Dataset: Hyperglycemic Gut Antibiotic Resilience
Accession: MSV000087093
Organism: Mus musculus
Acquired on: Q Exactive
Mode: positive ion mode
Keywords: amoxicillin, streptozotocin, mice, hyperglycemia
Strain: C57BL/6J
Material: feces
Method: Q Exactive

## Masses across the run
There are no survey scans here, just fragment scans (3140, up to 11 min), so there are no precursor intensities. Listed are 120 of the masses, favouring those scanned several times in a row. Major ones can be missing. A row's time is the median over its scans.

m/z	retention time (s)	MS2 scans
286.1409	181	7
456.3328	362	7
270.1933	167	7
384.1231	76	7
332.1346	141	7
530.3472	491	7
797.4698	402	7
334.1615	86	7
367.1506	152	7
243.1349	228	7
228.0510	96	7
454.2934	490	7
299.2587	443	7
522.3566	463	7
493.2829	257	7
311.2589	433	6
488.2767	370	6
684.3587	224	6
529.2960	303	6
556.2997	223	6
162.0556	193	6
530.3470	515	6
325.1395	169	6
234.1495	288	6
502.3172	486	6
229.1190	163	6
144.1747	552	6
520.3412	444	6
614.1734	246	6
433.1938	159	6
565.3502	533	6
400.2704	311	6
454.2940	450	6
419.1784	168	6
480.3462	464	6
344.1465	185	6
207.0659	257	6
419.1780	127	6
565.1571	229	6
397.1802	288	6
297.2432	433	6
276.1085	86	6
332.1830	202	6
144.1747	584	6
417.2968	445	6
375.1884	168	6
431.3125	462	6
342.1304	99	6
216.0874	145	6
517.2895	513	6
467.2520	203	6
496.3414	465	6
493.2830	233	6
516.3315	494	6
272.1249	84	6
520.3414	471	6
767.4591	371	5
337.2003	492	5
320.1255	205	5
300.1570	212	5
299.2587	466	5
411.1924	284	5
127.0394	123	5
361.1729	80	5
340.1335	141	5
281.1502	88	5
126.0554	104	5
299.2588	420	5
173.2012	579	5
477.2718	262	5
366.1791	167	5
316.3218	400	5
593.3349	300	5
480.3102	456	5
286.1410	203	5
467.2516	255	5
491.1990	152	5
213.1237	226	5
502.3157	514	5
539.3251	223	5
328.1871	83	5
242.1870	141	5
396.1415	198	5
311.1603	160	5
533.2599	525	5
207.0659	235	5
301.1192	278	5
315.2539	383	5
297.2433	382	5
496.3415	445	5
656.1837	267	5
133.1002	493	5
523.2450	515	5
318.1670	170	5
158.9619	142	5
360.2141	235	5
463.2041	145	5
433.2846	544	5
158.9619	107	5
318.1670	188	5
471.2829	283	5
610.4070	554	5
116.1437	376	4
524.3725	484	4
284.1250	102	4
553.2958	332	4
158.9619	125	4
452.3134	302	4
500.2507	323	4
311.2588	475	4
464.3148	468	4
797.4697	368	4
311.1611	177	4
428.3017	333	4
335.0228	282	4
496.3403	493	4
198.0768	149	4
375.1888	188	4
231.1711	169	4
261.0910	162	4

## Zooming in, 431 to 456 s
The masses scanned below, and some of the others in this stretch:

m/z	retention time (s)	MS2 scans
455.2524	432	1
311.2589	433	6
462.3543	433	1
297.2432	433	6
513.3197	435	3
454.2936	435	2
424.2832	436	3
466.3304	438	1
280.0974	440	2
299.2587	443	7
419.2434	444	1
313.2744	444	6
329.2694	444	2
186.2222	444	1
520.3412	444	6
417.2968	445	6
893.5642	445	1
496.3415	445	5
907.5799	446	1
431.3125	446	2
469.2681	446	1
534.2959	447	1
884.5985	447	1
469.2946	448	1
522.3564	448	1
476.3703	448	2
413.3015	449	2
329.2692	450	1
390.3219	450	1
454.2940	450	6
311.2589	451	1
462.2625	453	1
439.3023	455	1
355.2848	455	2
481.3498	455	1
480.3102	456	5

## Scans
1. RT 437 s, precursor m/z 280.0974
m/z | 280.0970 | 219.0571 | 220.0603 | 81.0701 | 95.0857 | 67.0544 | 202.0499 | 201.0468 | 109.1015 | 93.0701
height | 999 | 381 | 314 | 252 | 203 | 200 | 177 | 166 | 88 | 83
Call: Mass differences fit C6H6 to 202.0499. By mass alone: 95.0857 C7H11+, 93.0701 C7H9+, 81.0701 C6H9+, 67.0544 C5H7+. No confident formula. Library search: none.

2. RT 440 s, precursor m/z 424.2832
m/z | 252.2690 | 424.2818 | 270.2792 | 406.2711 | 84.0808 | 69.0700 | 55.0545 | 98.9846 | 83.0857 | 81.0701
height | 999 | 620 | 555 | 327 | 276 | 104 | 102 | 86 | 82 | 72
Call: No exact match. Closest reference: LPE O-16:1 ([M+H]+ 438.2979), shifted by -14.0157 (-CH2). That gives C20H42NO6P ([M+H]+). Suggests one CH2 fewer (demethylated form or lower homolog). The scaffold is a hypothesis.
Assigned peaks: 69.0700 C5H9+ | 81.0701 C6H9+ | 83.0857 C6H11+ | 84.0808 C5H10N+ | 98.9846 H4O4P+ | 252.2690 C17H34N+ | 270.2792 C17H36NO+ | 406.2711 C20H41NO5P+ (loss of H2O) | 424.2818 C20H43NO6P+ precursor

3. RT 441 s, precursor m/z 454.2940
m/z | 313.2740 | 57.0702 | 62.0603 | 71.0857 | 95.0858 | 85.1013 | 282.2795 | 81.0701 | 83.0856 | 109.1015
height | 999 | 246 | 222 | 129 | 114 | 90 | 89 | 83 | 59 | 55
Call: Level 3: LPE 16:0 | C21H44NO7P | [M+H]+. The spectrum gives chain length, not branching or attachment site.
Assigned peaks: 57.0702 C4H9+ | 62.0603 C2H8NO+ | 71.0857 C5H11+ | 81.0701 C6H9+ | 83.0856 C6H11+ | 85.1013 C6H13+ | 95.0858 C7H11+ | 109.1015 C8H13+ | 282.2795 C18H36NO+ | 313.2740 C19H37O3+

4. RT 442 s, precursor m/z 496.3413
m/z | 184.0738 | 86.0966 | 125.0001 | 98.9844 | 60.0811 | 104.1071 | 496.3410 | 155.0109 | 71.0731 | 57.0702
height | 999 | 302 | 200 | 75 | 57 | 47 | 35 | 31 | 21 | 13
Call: Fragments are those of a lysophosphatidylcholine. Mass fits LPC 16:0, C24H50NO7P, as [M+H]+.
Assigned peaks: 60.0811 C3H10N+ | 86.0966 C5H12N+ | 98.9844 H4O4P+ | 104.1071 C5H14NO+ | 125.0001 C2H6O4P+ | 184.0738 C5H15NO4P+ | 496.3410 C24H51NO7P+ precursor

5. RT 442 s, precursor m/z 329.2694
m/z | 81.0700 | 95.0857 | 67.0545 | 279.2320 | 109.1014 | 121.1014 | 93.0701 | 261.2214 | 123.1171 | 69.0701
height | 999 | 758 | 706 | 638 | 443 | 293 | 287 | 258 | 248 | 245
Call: Ion C19H37O4+, likely [M+H]+ of C19H36O4; structure open.
Assigned peaks: 67.0545 C5H7+ | 69.0701 C5H9+ | 81.0700 C6H9+ | 93.0701 C7H9+ | 95.0857 C7H11+ | 109.1014 C8H13+ | 121.1014 C9H13+ | 123.1171 C9H15+ | 261.2214 C18H29O+ | 279.2320 C18H31O2+

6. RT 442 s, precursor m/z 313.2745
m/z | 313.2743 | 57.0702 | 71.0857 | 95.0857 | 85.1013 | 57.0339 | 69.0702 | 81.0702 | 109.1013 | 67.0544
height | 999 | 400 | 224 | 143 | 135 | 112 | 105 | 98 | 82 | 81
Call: The ion is C19H37O3+. Class: Glycerolipids. May be an in-source fragment.
Assigned peaks: 57.0339 C3H5O+ | 57.0702 C4H9+ | 67.0544 C5H7+ | 69.0702 C5H9+ | 71.0857 C5H11+ | 81.0702 C6H9+ | 85.1013 C6H13+ | 95.0857 C7H11+ | 109.1013 C8H13+ | 313.2743 C19H37O3+ precursor

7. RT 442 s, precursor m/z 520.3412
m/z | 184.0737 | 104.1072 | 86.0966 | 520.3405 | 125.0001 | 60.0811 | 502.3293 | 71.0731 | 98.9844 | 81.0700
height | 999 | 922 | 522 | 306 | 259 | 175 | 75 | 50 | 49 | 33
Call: lysophosphatidylcholine; LPC 18:2; C26H50NO7P; [M+H]+. Double-bond position and branching are not determined.
Assigned peaks: 60.0811 C3H10N+ | 86.0966 C5H12N+ | 98.9844 H4O4P+ | 104.1072 C5H14NO+ | 125.0001 C2H6O4P+ | 184.0737 C5H15NO4P+ | 502.3293 C26H49NO6P+ (loss of H2O) | 520.3405 C26H51NO7P+ precursor

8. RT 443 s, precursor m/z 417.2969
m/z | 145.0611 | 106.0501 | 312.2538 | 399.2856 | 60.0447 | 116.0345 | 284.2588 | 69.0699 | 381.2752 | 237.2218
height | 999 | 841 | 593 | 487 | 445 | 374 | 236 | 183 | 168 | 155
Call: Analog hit: 3-hydroxyhexadecanoyl serine | CCCCCCCCCCCCCC(O)CC(=O)NC(CO)C(=O)O | [M+H]+ | delta +57.0215 | +C2H3NO. That gives C21H40N2O6 ([M+H]+). The link is tentative.
Assigned peaks: 60.0447 C2H6NO+ | 69.0699 C5H9+ | 106.0501 C3H8NO3+ | 145.0611 C5H9N2O3+ | 237.2218 C16H29O+ | 381.2752 C21H37N2O4+ (loss of 2 H2O) | 399.2856 C21H39N2O5+ (loss of H2O)

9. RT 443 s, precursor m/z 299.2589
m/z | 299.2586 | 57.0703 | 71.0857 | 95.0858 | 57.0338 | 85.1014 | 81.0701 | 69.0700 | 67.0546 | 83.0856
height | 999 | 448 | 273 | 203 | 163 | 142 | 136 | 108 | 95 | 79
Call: The ion is C18H35O3+.
Assigned peaks: 57.0338 C3H5O+ | 57.0703 C4H9+ | 67.0546 C5H7+ | 69.0700 C5H9+ | 71.0857 C5H11+ | 81.0701 C6H9+ | 83.0856 C6H11+ | 85.1014 C6H13+ | 95.0858 C7H11+ | 299.2586 C18H35O3+ precursor

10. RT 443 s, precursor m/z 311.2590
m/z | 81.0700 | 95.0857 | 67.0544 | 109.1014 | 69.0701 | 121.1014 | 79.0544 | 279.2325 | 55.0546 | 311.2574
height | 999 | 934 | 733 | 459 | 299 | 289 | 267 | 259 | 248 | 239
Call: The ion is C19H35O3+.
Assigned peaks: 55.0546 C4H7+ | 67.0544 C5H7+ | 69.0701 C5H9+ | 79.0544 C6H7+ | 81.0700 C6H9+ | 95.0857 C7H11+ | 109.1014 C8H13+ | 121.1014 C9H13+ | 279.2325 C18H31O2+ (loss of CH4O) | 311.2574 C19H35O3+ precursor

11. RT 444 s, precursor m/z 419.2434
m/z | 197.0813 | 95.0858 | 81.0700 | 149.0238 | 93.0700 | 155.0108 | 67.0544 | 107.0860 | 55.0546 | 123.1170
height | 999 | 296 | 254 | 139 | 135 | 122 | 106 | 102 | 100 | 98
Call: Ion C24H35O6+, likely [M+H]+ of C24H34O6; structure open.
Chance of each structure for C24H34O6 [M+H]+: COC1=C(OC)C(=O)C(CC=C(C)CCC=C(C)CCCC(C)C(=O)O)=C(C)C1=O (in silico) (0.11) | other (0.89)
Assigned peaks: 55.0546 C4H7+ | 67.0544 C5H7+ | 81.0700 C6H9+ | 93.0700 C7H9+ | 95.0858 C7H11+ | 107.0860 C8H11+ | 123.1170 C9H15+ | 149.0238 C8H5O3+ | 197.0813 C10H13O4+

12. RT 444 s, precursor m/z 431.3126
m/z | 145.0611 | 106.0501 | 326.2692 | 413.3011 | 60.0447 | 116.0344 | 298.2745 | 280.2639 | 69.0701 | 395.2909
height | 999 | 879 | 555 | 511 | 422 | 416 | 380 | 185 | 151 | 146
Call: Ion C22H43N2O6+, likely [M+H]+ of C22H42N2O6; structure open.
Assigned peaks: 60.0447 C2H6NO+ | 69.0701 C5H9+ | 106.0501 C3H8NO3+ | 116.0344 C4H6NO3+ | 145.0611 C5H9N2O3+ | 280.2639 C18H34NO+ | 298.2745 C18H36NO2+ | 326.2692 C19H36NO3+ | 395.2909 C22H39N2O4+ (loss of 2 H2O) | 413.3011 C22H41N2O5+ (loss of H2O)

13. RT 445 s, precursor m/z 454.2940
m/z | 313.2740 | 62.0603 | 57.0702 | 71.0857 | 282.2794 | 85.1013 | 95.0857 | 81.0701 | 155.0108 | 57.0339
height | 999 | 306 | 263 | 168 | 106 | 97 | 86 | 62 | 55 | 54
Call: Lipid: LPE 16:0 (C21H44NO7P, [M+H]+).
Assigned peaks: 57.0339 C3H5O+ | 57.0702 C4H9+ | 62.0603 C2H8NO+ | 71.0857 C5H11+ | 81.0701 C6H9+ | 85.1013 C6H13+ | 95.0857 C7H11+ | 155.0108 C3H8O5P+ | 282.2794 C18H36NO+ | 313.2740 C19H37O3+

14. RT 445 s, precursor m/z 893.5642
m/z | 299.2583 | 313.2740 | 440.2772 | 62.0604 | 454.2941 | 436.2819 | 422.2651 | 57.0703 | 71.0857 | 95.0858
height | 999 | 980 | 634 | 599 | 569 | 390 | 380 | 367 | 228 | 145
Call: By mass alone: 95.0858 C7H11+, 71.0857 C5H11+, 62.0604 C2H8NO+, 57.0703 C4H9+. No confident formula. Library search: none.

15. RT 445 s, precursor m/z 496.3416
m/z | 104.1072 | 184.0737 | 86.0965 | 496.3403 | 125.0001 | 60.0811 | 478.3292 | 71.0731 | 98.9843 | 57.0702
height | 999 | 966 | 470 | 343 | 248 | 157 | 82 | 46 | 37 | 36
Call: lysophosphatidylcholine; LPC 16:0; C24H50NO7P; [M+H]+. Branching and the place of the chain on the backbone are not determined.
Assigned peaks: 60.0811 C3H10N+ | 86.0965 C5H12N+ | 104.1072 C5H14NO+ | 125.0001 C2H6O4P+ | 184.0737 C5H15NO4P+ | 478.3292 C24H49NO6P+ (loss of H2O) | 496.3403 C24H51NO7P+ precursor

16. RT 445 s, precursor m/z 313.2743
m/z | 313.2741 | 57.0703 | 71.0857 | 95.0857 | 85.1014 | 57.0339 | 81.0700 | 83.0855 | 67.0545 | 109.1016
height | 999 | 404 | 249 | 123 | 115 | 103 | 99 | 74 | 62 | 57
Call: The ion is C19H37O3+. May be an in-source fragment.
Assigned peaks: 57.0339 C3H5O+ | 57.0703 C4H9+ | 67.0545 C5H7+ | 71.0857 C5H11+ | 81.0700 C6H9+ | 83.0855 C6H11+ | 85.1014 C6H13+ | 95.0857 C7H11+ | 109.1016 C8H13+ | 313.2741 C19H37O3+ precursor

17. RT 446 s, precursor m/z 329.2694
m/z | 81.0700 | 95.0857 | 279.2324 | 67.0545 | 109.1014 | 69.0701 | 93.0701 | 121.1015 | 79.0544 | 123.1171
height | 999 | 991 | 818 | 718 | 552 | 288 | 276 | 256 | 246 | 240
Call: Ion C19H37O4+, likely [M+H]+ of C19H36O4; structure open.
Assigned peaks: 67.0545 C5H7+ | 69.0701 C5H9+ | 79.0544 C6H7+ | 81.0700 C6H9+ | 93.0701 C7H9+ | 95.0857 C7H11+ | 109.1014 C8H13+ | 121.1015 C9H13+ | 123.1171 C9H15+ | 279.2324 C18H31O2+

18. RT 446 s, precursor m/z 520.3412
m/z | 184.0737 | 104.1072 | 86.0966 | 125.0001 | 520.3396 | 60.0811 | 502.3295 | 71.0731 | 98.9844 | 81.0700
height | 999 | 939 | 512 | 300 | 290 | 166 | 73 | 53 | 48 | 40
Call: [M+H]+ of LPC 18:2, C26H50NO7P (rule-based lipid annotation).
Assigned peaks: 60.0811 C3H10N+ | 81.0700 C6H9+ | 86.0966 C5H12N+ | 98.9844 H4O4P+ | 104.1072 C5H14NO+ | 125.0001 C2H6O4P+ | 184.0737 C5H15NO4P+ | 502.3295 C26H49NO6P+ (loss of H2O) | 520.3396 C26H51NO7P+ precursor

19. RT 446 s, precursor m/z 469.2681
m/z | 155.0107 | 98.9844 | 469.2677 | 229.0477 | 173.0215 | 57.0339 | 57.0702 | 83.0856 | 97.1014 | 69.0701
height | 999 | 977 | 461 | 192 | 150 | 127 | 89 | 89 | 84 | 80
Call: Elutes with scan 12, and the two masses fit one molecule, C22H42N2O6, as [M+H]+ there and [M+K]+ here. So this ion is probably C22H42KN2O6+.
Assigned peaks: 57.0339 C3H5O+ | 57.0702 C4H9+ | 69.0701 C5H9+ | 83.0856 C6H11+ | 97.1014 C7H13+ | 98.9844 C2H4KO2+ | 155.0107 C5H8KO3+ | 173.0215 C5H10KO4+ | 229.0477 C8H14KO5+ | 469.2677 C22H42KN2O6+ precursor

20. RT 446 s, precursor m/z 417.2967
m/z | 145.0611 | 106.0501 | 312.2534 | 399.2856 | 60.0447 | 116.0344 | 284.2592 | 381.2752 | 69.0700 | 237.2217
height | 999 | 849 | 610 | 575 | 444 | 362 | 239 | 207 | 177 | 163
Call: Ion C21H41N2O6+, likely [M+H]+ of C21H40N2O6; structure open. Class: Carboxylic acids and derivatives.
Chance of each structure for C21H40N2O6 [M+H]+: CCCCCCCCCCCCCC(O)CC(=O)NCC(=O)NC(CO)C(=O)O (in silico) (0.15) | CC(C)CCCCCCCCCCC(O)CC(=O)NCC(=O)NC(CO)C(=O)O (in silico) (0.06) | other (0.79)
Assigned peaks: 60.0447 C2H6NO+ | 69.0700 C5H9+ | 106.0501 C3H8NO3+ | 116.0344 C4H6NO3+ | 145.0611 C5H9N2O3+ | 237.2217 C16H29O+ | 284.2592 C17H34NO2+ | 312.2534 C18H34NO3+ | 381.2752 C21H37N2O4+ (loss of 2 H2O) | 399.2856 C21H39N2O5+ (loss of H2O)

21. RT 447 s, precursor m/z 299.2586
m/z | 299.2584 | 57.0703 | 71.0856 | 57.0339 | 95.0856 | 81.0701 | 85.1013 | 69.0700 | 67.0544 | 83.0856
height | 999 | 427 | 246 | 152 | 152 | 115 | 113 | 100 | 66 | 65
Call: The ion is C18H35O3+. Class: Glycerolipids.
Assigned peaks: 57.0339 C3H5O+ | 57.0703 C4H9+ | 67.0544 C5H7+ | 69.0700 C5H9+ | 71.0856 C5H11+ | 81.0701 C6H9+ | 83.0856 C6H11+ | 85.1013 C6H13+ | 95.0856 C7H11+ | 299.2584 C18H35O3+ precursor

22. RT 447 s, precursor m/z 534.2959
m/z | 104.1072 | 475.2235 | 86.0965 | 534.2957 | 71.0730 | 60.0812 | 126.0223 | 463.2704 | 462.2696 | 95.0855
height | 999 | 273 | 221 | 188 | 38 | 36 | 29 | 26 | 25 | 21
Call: Comes out with scan 4, and together they fit one molecule, C24H50NO7P, as [M+H]+ there and [M+K]+ here. Likely the lipid LPC 16:0 (C24H50NO7P, [M+K]+).
Assigned peaks: 86.0965 C5H12N+ | 104.1072 C5H14NO+ | 475.2235 C21H41KO7P+ (loss of C3H9N) | 534.2957 C24H50KNO7P+ precursor

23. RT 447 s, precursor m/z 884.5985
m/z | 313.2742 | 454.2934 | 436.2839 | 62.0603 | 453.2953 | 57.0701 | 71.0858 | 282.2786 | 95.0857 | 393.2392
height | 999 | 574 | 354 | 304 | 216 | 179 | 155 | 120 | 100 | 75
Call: By mass alone: 95.0857 C7H11+, 71.0858 C5H11+, 62.0603 C2H8NO+, 57.0701 C4H9+. No confident formula. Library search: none.

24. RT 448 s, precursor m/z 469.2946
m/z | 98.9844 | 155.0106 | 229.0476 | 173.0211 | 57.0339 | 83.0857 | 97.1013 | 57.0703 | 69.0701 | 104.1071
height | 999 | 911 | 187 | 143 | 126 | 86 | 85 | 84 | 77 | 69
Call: Lipid LPG O-16:1 (C22H45O8P, [M+H]+); chains and positions are not fixed.
Assigned peaks: 57.0339 C3H5O+ | 57.0703 C4H9+ | 69.0701 C5H9+ | 83.0857 C6H11+ | 97.1013 C7H13+ | 98.9844 H4O4P+ | 155.0106 C3H8O5P+ | 173.0211 C3H10O6P+ | 229.0476 C6H14O7P+

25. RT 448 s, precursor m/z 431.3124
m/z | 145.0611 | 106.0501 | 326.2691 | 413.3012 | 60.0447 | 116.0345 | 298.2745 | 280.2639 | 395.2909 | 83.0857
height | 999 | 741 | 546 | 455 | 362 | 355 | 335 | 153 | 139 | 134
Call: Ion C22H43N2O6+, likely [M+H]+ of C22H42N2O6; structure open.
Assigned peaks: 60.0447 C2H6NO+ | 83.0857 C6H11+ | 106.0501 C3H8NO3+ | 116.0345 C4H6NO3+ | 145.0611 C5H9N2O3+ | 280.2639 C18H34NO+ | 298.2745 C18H36NO2+ | 326.2691 C19H36NO3+ | 395.2909 C22H39N2O4+ (loss of 2 H2O) | 413.3012 C22H41N2O5+ (loss of H2O)

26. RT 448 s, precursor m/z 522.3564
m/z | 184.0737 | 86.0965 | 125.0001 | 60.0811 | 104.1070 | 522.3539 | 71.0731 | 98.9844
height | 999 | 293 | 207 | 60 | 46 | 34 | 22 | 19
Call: Fragments are those of a lysophosphatidylcholine. Mass fits LPC 18:1, C26H52NO7P, as [M+H]+.
Assigned peaks: 60.0811 C3H10N+ | 86.0965 C5H12N+ | 104.1070 C5H14NO+ | 125.0001 C2H6O4P+ | 184.0737 C5H15NO4P+ | 522.3539 C26H53NO7P+ precursor

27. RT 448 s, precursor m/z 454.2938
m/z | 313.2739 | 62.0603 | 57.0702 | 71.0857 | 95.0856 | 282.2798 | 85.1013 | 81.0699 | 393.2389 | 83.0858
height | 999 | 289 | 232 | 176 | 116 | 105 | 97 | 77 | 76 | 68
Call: Lipid: LPE 16:0 (C21H44NO7P, [M+H]+).
Assigned peaks: 57.0702 C4H9+ | 62.0603 C2H8NO+ | 71.0857 C5H11+ | 81.0699 C6H9+ | 83.0858 C6H11+ | 85.1013 C6H13+ | 95.0856 C7H11+ | 282.2798 C18H36NO+ | 313.2739 C19H37O3+

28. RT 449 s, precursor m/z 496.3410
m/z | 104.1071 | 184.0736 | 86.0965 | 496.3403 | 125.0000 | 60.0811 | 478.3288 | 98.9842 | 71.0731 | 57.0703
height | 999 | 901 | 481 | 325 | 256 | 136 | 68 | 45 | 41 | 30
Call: Lipid: LPC 16:0 (C24H50NO7P, [M+H]+).
Assigned peaks: 60.0811 C3H10N+ | 86.0965 C5H12N+ | 98.9842 H4O4P+ | 104.1071 C5H14NO+ | 125.0000 C2H6O4P+ | 184.0736 C5H15NO4P+ | 478.3288 C24H49NO6P+ (loss of H2O) | 496.3403 C24H51NO7P+ precursor

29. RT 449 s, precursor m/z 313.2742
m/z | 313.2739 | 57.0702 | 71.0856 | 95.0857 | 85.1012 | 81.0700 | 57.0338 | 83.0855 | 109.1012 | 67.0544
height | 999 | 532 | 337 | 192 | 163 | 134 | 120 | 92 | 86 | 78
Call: The ion is C19H37O3+. May be an in-source fragment.
Assigned peaks: 57.0338 C3H5O+ | 57.0702 C4H9+ | 67.0544 C5H7+ | 71.0856 C5H11+ | 81.0700 C6H9+ | 83.0855 C6H11+ | 85.1012 C6H13+ | 95.0857 C7H11+ | 109.1012 C8H13+ | 313.2739 C19H37O3+ precursor

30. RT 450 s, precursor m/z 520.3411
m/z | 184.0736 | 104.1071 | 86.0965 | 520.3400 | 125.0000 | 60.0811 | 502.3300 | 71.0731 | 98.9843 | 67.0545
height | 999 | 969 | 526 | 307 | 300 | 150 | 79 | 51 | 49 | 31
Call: [M+H]+ of LPC 18:2, C26H50NO7P (rule-based lipid annotation).
Assigned peaks: 60.0811 C3H10N+ | 86.0965 C5H12N+ | 98.9843 H4O4P+ | 104.1071 C5H14NO+ | 125.0000 C2H6O4P+ | 184.0736 C5H15NO4P+ | 502.3300 C26H49NO6P+ (loss of H2O) | 520.3400 C26H51NO7P+ precursor

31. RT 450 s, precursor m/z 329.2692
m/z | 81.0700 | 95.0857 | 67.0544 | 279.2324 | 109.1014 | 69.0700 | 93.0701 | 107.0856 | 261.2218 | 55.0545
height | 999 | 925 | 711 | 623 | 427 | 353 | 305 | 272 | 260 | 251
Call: Ion C19H37O4+, likely [M+H]+ of C19H36O4; structure open.
Assigned peaks: 55.0545 C4H7+ | 67.0544 C5H7+ | 69.0700 C5H9+ | 81.0700 C6H9+ | 93.0701 C7H9+ | 95.0857 C7H11+ | 107.0856 C8H11+ | 109.1014 C8H13+ | 261.2218 C18H29O+ | 279.2324 C18H31O2+

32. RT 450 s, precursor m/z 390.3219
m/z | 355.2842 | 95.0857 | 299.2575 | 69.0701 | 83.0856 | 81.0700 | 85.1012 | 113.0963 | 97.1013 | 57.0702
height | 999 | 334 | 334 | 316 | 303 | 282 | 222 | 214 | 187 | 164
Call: A weak lead: MG 18:1;O, C21H40O5, [M+NH4]+.
Assigned peaks: 57.0702 C4H9+ | 69.0701 C5H9+ | 81.0700 C6H9+ | 83.0856 C6H11+ | 85.1012 C6H13+ | 95.0857 C7H11+ | 97.1013 C7H13+ | 113.0963 C7H13O+ | 299.2575 C18H35O3+ (loss of C3H9NO2) | 355.2842 C21H39O4+ (loss of H2O + NH3)

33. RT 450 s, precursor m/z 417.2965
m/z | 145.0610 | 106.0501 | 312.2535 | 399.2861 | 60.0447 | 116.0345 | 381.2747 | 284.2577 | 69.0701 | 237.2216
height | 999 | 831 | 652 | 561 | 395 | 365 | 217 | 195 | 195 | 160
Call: Ion C21H41N2O6+, likely [M+H]+ of C21H40N2O6; structure open.
Chance of each structure for C21H40N2O6 [M+H]+: CCCCCCCCCCCCCC(O)CC(=O)NCC(=O)NC(CO)C(=O)O (in silico) (0.15) | CC(C)CCCCCCCCCCC(O)CC(=O)NCC(=O)NC(CO)C(=O)O (in silico) (0.06) | other (0.79)
Assigned peaks: 60.0447 C2H6NO+ | 69.0701 C5H9+ | 106.0501 C3H8NO3+ | 116.0345 C4H6NO3+ | 145.0610 C5H9N2O3+ | 237.2216 C16H29O+ | 284.2577 C17H34NO2+ | 312.2535 C18H34NO3+ | 381.2747 C21H37N2O4+ (loss of 2 H2O) | 399.2861 C21H39N2O5+ (loss of H2O)

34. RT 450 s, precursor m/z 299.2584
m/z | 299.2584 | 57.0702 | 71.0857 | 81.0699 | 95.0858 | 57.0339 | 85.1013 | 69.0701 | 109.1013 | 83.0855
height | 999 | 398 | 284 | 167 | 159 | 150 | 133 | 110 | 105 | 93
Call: The ion is C18H35O3+. Class: Glycerolipids.
Assigned peaks: 57.0339 C3H5O+ | 57.0702 C4H9+ | 69.0701 C5H9+ | 71.0857 C5H11+ | 81.0699 C6H9+ | 83.0855 C6H11+ | 85.1013 C6H13+ | 95.0858 C7H11+ | 109.1013 C8H13+ | 299.2584 C18H35O3+ precursor

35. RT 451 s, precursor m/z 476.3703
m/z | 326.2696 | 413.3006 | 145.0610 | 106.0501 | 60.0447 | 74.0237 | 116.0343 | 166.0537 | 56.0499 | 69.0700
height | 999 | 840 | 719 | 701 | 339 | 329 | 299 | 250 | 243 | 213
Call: Ion C24H50N3O6+, likely [M+NH4]+ of C24H46N2O6; structure open.
Assigned peaks: 56.0499 C3H6N+ | 60.0447 C2H6NO+ | 69.0700 C5H9+ | 74.0237 C2H4NO2+ | 106.0501 C3H8NO3+ | 116.0343 C4H6NO3+ | 145.0610 C5H9N2O3+ | 326.2696 C19H36NO3+ | 413.3006 C22H41N2O5+

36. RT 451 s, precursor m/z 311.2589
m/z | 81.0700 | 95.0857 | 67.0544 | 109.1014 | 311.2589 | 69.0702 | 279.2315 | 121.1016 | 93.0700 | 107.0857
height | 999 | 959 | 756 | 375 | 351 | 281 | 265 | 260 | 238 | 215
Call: The ion is C19H35O3+.
Assigned peaks: 67.0544 C5H7+ | 69.0702 C5H9+ | 81.0700 C6H9+ | 93.0700 C7H9+ | 95.0857 C7H11+ | 107.0857 C8H11+ | 109.1014 C8H13+ | 121.1016 C9H13+ | 279.2315 C18H31O2+ (loss of CH4O) | 311.2589 C19H35O3+ precursor

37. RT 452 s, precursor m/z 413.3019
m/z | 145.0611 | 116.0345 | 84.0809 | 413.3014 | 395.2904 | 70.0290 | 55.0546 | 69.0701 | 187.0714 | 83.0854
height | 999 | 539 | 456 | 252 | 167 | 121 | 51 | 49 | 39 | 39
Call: Appears at about the same time as scan 12, and the two masses fit one molecule, C22H42N2O6, as [M+H]+ there and [M+H-H2O]+ here. That would make the ion C22H41N2O5+.
Assigned peaks: 55.0546 C4H7+ | 69.0701 C5H9+ | 70.0290 C3H4NO+ | 84.0809 C5H10N+ | 116.0345 C4H6NO3+ | 145.0611 C5H9N2O3+ | 395.2904 C22H39N2O4+ (loss of H2O) | 413.3014 C22H41N2O5+ precursor

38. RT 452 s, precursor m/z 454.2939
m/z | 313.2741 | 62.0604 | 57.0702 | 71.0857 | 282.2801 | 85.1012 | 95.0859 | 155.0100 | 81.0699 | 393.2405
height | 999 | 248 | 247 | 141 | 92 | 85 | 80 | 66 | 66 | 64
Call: lysophosphatidylethanolamine; LPE 16:0; C21H44NO7P; [M+H]+.
Assigned peaks: 57.0702 C4H9+ | 62.0604 C2H8NO+ | 71.0857 C5H11+ | 81.0699 C6H9+ | 85.1012 C6H13+ | 95.0859 C7H11+ | 155.0100 C3H8O5P+ | 282.2801 C18H36NO+ | 313.2741 C19H37O3+ | 393.2405 C19H38O6P+ (loss of C2H7NO)

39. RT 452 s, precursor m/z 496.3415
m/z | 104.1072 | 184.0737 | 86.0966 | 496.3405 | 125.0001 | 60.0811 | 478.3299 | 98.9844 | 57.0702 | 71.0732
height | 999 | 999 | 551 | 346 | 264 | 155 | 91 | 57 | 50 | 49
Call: Level 3: LPC 16:0 | C24H50NO7P | [M+H]+. Branching and the place of the chain on the backbone are not determined.
Assigned peaks: 57.0702 C4H9+ | 60.0811 C3H10N+ | 86.0966 C5H12N+ | 98.9844 H4O4P+ | 104.1072 C5H14NO+ | 125.0001 C2H6O4P+ | 184.0737 C5H15NO4P+ | 478.3299 C24H49NO6P+ (loss of H2O) | 496.3405 C24H51NO7P+ precursor

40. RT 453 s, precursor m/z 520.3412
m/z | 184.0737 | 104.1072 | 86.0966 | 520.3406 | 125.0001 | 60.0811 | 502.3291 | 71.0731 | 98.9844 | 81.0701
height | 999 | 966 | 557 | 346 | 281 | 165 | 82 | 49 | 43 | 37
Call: lysophosphatidylcholine; LPC 18:2; C26H50NO7P; [M+H]+.
Assigned peaks: 60.0811 C3H10N+ | 86.0966 C5H12N+ | 98.9844 H4O4P+ | 104.1072 C5H14NO+ | 125.0001 C2H6O4P+ | 184.0737 C5H15NO4P+ | 502.3291 C26H49NO6P+ (loss of H2O) | 520.3406 C26H51NO7P+ precursor

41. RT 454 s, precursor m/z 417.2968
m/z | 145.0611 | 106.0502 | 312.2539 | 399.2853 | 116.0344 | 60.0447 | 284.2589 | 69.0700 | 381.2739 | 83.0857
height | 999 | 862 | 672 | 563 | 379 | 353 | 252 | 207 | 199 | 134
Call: Ion C21H41N2O6+, likely [M+H]+ of C21H40N2O6; structure open. Class: Carboxylic acids and derivatives.
Chance of each structure for C21H40N2O6 [M+H]+: CCCCCCCCCCCCCC(O)CC(=O)NCC(=O)NC(CO)C(=O)O (in silico) (0.15) | CC(C)CCCCCCCCCCC(O)CC(=O)NCC(=O)NC(CO)C(=O)O (in silico) (0.06) | other (0.79)
Assigned peaks: 60.0447 C2H6NO+ | 69.0700 C5H9+ | 83.0857 C6H11+ | 106.0502 C3H8NO3+ | 116.0344 C4H6NO3+ | 145.0611 C5H9N2O3+ | 284.2589 C17H34NO2+ | 312.2539 C18H34NO3+ | 381.2739 C21H37N2O4+ (loss of 2 H2O) | 399.2853 C21H39N2O5+ (loss of H2O)

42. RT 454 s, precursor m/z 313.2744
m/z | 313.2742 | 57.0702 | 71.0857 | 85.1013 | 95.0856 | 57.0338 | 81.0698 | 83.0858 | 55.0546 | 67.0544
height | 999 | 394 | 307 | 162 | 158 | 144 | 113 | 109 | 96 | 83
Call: The ion is C19H37O3+. Class: Glycerolipids. May be an in-source fragment.
Assigned peaks: 55.0546 C4H7+ | 57.0338 C3H5O+ | 57.0702 C4H9+ | 67.0544 C5H7+ | 71.0857 C5H11+ | 81.0698 C6H9+ | 83.0858 C6H11+ | 85.1013 C6H13+ | 95.0856 C7H11+ | 313.2742 C19H37O3+ precursor

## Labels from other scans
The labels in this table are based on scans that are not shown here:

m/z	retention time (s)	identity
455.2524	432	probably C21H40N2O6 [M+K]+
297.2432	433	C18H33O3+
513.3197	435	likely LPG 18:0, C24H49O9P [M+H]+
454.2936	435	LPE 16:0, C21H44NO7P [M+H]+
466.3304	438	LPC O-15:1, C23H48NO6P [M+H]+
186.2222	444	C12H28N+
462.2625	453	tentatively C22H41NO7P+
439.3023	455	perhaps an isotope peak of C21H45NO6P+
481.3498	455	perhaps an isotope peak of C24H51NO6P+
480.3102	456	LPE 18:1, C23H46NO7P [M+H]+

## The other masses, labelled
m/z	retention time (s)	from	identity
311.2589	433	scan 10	C19H35O3+
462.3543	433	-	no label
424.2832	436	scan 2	probably C20H42NO6P [M+H]+
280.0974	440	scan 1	no label
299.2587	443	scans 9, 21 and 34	C18H35O3+
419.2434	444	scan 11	probably C24H34O6 [M+H]+
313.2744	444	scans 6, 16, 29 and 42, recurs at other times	C19H37O3+ (perhaps background, or a peak's tail)
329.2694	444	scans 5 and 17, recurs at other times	probably C19H36O4 [M+H]+ (perhaps background, or a peak's tail)
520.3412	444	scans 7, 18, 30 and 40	LPC 18:2, C26H50NO7P [M+H]+
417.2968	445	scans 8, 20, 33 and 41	probably C21H40N2O6 [M+H]+
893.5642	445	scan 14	no label
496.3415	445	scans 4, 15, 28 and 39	LPC 16:0, C24H50NO7P [M+H]+
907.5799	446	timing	probably [2M+H]+ of the molecule that gives 454.2940 (LPE 16:0)
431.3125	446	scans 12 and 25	probably C22H42N2O6 [M+H]+
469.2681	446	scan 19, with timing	probably [M+K]+ of the molecule that gives 431.3125 (C22H42N2O6)
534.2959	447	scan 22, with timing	probably [M+K]+ of the molecule that gives 496.3415 (LPC 16:0)
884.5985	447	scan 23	no label
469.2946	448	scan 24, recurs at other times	LPG O-16:1, C22H45O8P [M+H]+ (perhaps background, or a peak's tail)
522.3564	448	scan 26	LPC 18:1, C26H52NO7P [M+H]+
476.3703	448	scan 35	probably C24H46N2O6 [M+NH4]+
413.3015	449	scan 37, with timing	probably [M+H-H2O]+ of the molecule that gives 431.3125 (C22H42N2O6)
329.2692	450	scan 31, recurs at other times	probably C19H36O4 [M+H]+ (perhaps background, or a peak's tail)
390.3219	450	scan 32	tentatively MG 18:1;O, C21H40O5 [M+NH4]+
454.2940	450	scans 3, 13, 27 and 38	LPE 16:0, C21H44NO7P [M+H]+
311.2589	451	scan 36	C19H35O3+
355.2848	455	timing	probably [M+H-H2O]+ of the molecule that gives 390.3219 (tentatively MG 18:1;O)

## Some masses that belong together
- At 445 s, 2 masses probably come from one molecule, LPC 16:0 (C24H50NO7P): 496.3415 [M+H]+ and 534.2959 [M+K]+.
- At 446 s, 3 masses probably come from one molecule, C22H42N2O6: 431.3125 [M+H]+, 469.2681 [M+K]+ and 413.3015 [M+H-H2O]+.
- At 450 s, 2 masses probably come from one molecule, tentatively MG 18:1;O (C21H40O5): 390.3219 [M+NH4]+ and 355.2848 [M+H-H2O]+.
- At 450 s, 2 masses probably come from one molecule, LPE 16:0 (C21H44NO7P): 454.2940 [M+H]+ and 907.5799 [2M+H]+.